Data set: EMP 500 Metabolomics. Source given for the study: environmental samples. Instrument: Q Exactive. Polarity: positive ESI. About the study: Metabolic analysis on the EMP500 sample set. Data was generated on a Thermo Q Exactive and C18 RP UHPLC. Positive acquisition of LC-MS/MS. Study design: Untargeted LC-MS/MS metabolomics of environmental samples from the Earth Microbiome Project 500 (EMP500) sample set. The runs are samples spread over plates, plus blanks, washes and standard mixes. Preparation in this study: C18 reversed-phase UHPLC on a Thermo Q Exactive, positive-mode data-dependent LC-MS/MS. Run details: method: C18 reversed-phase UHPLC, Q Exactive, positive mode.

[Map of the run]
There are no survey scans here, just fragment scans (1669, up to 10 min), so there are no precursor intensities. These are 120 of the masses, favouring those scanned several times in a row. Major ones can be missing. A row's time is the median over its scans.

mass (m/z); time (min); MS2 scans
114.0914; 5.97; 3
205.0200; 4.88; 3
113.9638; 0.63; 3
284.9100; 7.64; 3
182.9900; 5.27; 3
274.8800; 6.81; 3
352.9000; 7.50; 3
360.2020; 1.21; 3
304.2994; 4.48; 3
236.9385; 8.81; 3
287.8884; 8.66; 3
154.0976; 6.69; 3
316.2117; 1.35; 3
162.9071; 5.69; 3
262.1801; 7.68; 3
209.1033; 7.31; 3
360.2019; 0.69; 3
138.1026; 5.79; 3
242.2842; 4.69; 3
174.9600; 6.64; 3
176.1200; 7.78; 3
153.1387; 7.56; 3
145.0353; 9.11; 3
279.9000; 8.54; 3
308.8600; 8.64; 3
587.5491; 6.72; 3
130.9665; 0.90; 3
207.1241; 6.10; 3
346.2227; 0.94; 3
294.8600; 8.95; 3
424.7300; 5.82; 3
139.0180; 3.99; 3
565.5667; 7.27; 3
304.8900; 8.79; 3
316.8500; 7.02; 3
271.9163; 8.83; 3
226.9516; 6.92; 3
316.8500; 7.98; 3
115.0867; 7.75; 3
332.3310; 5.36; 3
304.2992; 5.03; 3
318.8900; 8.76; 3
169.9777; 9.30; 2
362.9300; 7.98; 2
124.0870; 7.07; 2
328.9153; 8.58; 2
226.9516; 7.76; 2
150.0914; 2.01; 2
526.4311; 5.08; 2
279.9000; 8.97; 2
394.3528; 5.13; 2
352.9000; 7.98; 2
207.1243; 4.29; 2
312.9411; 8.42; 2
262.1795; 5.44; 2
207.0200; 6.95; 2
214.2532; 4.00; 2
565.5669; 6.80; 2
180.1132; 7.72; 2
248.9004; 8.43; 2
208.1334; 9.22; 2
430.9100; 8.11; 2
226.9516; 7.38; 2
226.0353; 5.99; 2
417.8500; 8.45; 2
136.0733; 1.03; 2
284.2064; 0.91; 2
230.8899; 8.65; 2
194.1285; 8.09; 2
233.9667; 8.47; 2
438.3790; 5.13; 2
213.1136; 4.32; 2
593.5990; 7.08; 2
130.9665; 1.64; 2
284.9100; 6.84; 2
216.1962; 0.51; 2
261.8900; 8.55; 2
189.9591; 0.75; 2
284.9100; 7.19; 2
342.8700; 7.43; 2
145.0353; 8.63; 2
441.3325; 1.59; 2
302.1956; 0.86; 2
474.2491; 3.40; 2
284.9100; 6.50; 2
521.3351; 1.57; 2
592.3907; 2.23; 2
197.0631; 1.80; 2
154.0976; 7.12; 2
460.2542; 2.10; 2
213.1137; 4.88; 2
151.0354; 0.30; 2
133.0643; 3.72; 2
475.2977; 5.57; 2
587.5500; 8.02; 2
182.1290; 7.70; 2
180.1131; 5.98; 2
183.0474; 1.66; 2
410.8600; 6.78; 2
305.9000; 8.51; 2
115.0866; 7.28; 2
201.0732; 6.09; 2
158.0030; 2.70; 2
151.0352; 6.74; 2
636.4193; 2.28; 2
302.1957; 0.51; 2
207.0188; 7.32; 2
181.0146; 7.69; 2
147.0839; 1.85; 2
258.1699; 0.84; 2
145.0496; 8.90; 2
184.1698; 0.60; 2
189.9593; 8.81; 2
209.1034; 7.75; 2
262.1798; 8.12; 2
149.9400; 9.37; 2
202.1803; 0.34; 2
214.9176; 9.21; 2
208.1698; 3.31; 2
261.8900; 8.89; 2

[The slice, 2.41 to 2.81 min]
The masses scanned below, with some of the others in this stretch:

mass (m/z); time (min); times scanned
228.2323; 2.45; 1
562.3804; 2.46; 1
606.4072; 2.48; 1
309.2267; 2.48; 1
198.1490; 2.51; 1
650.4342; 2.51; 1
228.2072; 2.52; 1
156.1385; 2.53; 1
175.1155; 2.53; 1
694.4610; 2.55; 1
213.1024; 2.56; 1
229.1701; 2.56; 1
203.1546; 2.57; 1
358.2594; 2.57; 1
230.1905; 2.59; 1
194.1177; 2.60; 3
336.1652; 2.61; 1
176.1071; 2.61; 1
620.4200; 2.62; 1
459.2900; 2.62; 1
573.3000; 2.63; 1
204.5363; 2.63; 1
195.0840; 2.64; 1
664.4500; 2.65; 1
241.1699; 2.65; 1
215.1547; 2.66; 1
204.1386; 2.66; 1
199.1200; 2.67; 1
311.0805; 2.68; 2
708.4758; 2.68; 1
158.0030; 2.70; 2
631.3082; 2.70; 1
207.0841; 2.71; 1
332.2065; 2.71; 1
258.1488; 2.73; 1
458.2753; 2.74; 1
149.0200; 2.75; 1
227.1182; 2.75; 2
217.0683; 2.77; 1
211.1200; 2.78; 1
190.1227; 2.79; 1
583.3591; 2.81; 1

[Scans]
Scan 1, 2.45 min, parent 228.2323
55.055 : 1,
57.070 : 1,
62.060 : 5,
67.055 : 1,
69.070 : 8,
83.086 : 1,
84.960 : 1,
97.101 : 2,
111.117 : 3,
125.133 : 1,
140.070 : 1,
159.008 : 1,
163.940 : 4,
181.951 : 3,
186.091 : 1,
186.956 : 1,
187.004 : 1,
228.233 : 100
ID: Ion C14H30NO+, likely [M+H]+ of C14H29NO; structure open. Confidence 0.93.

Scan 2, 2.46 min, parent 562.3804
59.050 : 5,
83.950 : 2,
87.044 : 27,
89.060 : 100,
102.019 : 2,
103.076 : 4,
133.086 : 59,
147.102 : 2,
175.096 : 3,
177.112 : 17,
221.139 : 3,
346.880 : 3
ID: Ion C25H56NO12+, likely [M+NH4]+ of C25H52O12; structure open. Confidence 0.98. Likely class: Organooxygen compounds.
Candidates for C25H52O12 [M+NH4]+, with the chance of each:
  CC(C)OCCOCCOCCOCCOCCOCCOCCOCCOCCOCCOCCO: 6%
  CCOCCOCCOCCOCCOCCOCCOCCOCCOCCOCCOCCOC: 5%
  CC(COCCOCCOCCOCCOCCO)OCC(C)OCC(C)OCCOCCOCCO (in silico): 4%
  other: 85%

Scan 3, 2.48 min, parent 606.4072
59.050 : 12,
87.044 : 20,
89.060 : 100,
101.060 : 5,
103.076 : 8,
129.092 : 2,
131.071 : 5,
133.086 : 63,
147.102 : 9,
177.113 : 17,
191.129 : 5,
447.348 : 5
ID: Ion C27H60NO13+, likely [M+NH4]+ of C27H56O13; structure open. Confidence 0.99. Likely class: Organooxygen compounds.

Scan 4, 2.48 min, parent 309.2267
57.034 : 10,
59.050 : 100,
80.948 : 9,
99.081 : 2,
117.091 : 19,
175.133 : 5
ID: Ion C15H33O6+, likely [M+H]+ of C15H32O6; structure open. Confidence 0.98.
Candidates for C15H32O6 [M+H]+, with the chance of each:
  PPG (5), CC(O)COC(C)COC(C)COC(C)COC(C)CO: 28%
  CC(O)COCC(C)OC(C)COCC(C)OC(C)CO: 8%
  CC(O)COC(C)COCC(C)OCC(C)OCC(C)O: 4%
  OCCCOCCCOCCCOCCCOCCCO: 3%
  other: 57%

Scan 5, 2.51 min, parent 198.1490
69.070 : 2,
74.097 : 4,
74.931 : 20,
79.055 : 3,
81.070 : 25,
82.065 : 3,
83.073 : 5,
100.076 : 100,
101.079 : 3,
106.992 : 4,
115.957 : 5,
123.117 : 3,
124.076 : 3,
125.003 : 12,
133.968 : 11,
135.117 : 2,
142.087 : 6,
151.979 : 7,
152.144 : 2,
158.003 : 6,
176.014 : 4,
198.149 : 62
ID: The ion is C11H20NO2+. Confidence 0.95.

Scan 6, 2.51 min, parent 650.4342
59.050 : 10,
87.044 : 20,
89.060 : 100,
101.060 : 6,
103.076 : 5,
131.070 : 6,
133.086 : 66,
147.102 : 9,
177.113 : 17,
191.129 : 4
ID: Ion C29H64NO14+, likely [M+NH4]+ of C29H60O14; structure open. Confidence 0.92.

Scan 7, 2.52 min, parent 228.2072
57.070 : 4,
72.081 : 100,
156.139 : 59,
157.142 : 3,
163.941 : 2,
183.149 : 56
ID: The ion is C12H26N3O+. Confidence 0.92.

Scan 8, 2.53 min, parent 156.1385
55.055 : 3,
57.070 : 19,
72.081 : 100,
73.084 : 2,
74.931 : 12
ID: The ion is C9H18NO+. Confidence 0.99.
Candidates, with the chance of each:
  Imagabalin, CCCC(C)CC(N)CC(=O)O as [M+H-H2O]+: 25%
  3-methyl-N-(2-methylprop-2-enyl)butanamide, C=C(C)CNC(=O)CC(C)C as [M+H]+: 5%
  other: 70%

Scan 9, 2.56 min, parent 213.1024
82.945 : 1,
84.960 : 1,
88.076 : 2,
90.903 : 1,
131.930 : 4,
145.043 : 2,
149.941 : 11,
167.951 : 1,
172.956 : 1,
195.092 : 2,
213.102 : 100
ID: Losses from the precursor: H2O to 195.092. Small ions: 88.076 C4H10NO+. No confident formula. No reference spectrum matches.

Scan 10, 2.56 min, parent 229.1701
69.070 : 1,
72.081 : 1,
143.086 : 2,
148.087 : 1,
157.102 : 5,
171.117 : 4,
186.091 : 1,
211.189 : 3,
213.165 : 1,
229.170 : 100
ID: The ion is C15H21N2+. Confidence 0.99.

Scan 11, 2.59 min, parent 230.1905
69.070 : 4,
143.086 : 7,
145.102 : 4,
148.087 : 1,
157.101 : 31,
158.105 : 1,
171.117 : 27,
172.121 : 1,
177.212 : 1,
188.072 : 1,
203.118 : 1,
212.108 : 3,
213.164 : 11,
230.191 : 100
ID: The ion is C16H24N+. Confidence 0.99.

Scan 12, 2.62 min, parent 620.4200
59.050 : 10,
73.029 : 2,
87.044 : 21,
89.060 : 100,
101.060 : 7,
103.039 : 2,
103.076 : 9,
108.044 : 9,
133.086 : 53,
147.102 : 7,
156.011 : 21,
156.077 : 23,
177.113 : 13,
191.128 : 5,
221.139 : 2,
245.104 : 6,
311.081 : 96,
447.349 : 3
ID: Small ions: 156.077 C6H10N3O2+, 133.086 C6H13O3+, 89.060 C4H9O2+, 87.044 C4H7O2+, 59.050 C3H7O+. No confident formula. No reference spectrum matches.

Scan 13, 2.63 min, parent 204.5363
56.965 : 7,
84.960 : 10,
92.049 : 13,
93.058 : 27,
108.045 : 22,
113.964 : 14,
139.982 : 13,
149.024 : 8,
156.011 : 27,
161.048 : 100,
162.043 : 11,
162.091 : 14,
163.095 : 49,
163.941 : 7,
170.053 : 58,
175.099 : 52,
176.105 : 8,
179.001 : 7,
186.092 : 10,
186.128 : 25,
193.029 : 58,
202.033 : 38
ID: No confident formula. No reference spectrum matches.

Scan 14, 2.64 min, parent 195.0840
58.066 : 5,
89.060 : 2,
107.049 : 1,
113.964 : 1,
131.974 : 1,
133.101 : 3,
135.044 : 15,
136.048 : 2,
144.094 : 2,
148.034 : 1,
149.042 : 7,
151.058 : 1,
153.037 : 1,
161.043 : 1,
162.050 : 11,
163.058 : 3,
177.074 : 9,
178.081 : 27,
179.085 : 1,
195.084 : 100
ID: Losses from the precursor: H2O to 177.074, CH4O to 163.058, C2H6O to 149.042. Ion formula probably C11H15OS+. Confidence 0.81.

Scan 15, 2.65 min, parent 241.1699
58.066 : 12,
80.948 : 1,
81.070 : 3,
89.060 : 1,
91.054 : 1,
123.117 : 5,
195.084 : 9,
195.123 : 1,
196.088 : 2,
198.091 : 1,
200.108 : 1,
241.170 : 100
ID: Ion formula probably C16H21N2+. Confidence 0.88.
Candidates for C16H20N2 [M+H]+, with the chance of each:
  CC1=C(c2c[nH]c3ccccc23)CC(C)N(C)C1: 10%
  other: 90%

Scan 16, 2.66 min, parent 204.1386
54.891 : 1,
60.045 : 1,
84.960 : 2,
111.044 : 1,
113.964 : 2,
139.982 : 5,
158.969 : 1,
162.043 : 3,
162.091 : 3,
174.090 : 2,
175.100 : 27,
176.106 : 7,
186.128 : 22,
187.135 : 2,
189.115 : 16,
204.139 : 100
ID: The ion is C13H18NO+. Confidence 0.97.

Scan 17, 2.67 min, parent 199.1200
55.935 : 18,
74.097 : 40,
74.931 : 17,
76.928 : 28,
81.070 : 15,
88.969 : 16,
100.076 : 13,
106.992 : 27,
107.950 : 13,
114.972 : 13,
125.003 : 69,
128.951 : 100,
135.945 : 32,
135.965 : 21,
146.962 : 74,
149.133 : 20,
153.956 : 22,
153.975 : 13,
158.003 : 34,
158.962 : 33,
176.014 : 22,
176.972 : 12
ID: Small ions: 81.070 C6H9+, 74.097 C4H12N+. No confident formula. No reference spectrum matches.

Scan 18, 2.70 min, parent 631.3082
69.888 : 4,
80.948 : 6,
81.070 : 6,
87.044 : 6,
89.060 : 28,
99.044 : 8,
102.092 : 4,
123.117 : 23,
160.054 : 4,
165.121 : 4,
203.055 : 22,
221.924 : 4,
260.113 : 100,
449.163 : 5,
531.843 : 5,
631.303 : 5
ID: Small ions: 123.117 C9H15+, 99.044 C5H7O2+, 89.060 C4H9O2+, 87.044 C4H7O2+, 81.070 C6H9+. No confident formula. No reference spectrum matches.

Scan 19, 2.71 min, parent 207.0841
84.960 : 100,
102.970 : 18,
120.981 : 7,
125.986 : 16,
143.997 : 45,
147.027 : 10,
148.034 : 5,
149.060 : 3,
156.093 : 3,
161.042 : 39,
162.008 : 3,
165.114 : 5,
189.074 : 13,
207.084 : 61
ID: Losses from the precursor: H2O to 189.074, C2H6O to 161.042. The ion is C12H15OS+. A better scan would help confirm this. Some main peaks are unassigned, so the spectrum may be mixed.

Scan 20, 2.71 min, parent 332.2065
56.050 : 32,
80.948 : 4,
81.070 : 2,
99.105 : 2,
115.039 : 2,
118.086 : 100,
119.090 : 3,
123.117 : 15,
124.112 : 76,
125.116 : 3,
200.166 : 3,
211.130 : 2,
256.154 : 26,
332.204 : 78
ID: Small ions: 124.112 C8H14N+, 123.117 C9H15+, 118.086 C5H12NO2+, 56.050 C3H6N+. Formula candidates: C16H30NO6+, score 0.86. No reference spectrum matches.

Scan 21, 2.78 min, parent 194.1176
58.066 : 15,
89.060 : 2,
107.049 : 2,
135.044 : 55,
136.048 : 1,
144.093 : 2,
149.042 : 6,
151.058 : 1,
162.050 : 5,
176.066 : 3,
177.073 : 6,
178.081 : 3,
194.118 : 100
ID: Losses from the precursor: C3H9N to 135.044. Ion C11H16NO2+, likely [M]+ of C11H16NO2; structure open. Confidence 0.85.
Candidates for C11H16NO2 [M]+, with the chance of each:
  (4-carboxyphenyl)methyl-trimethylazanium, C[N+](C)(C)Cc1ccc(C(=O)O)cc1: 57%
  (3-carboxyphenyl)methyl-trimethylazanium, C[N+](C)(C)Cc1cccc(C(=O)O)c1: 6%
  other: 37%

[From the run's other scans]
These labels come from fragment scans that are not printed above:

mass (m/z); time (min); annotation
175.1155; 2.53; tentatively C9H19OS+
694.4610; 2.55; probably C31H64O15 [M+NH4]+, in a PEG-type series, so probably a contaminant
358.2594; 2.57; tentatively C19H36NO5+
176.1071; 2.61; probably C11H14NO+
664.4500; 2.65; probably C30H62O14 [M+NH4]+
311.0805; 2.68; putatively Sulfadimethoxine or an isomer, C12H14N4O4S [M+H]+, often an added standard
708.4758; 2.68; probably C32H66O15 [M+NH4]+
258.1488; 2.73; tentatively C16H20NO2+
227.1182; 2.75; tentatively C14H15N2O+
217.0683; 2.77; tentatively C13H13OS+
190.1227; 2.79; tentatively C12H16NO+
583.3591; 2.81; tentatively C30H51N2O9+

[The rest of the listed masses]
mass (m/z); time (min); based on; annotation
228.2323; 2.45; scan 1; probably C14H29NO [M+H]+
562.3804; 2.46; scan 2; probably C25H52O12 [M+NH4]+, in a PEG-type series, so probably a contaminant
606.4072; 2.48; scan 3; probably C27H56O13 [M+NH4]+, in a PEG-type series, so probably a contaminant
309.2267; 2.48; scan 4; probably C15H32O6 [M+H]+
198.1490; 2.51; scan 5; C11H20NO2+
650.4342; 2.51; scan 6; probably C29H60O14 [M+NH4]+, in a PEG-type series, so probably a contaminant
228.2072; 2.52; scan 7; C12H26N3O+
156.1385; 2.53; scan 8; C9H18NO+
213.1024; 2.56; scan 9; unlabelled
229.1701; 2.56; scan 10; C15H21N2+
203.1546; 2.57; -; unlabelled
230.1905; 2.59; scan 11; C16H24N+
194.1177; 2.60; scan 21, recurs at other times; probably C11H16NO2 [M]+ (perhaps background, or a peak's tail)
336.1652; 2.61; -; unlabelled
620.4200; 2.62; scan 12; unlabelled
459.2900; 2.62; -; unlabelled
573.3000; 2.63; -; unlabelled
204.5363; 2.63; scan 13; unlabelled
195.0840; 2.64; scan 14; tentatively C11H15OS+
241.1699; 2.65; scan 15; tentatively C16H21N2+
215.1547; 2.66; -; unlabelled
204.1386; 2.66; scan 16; C13H18NO+
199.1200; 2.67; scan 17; unlabelled
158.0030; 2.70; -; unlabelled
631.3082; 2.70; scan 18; unlabelled
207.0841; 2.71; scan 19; probably C12H15OS+ (the spectrum may be mixed)
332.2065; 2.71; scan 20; unlabelled
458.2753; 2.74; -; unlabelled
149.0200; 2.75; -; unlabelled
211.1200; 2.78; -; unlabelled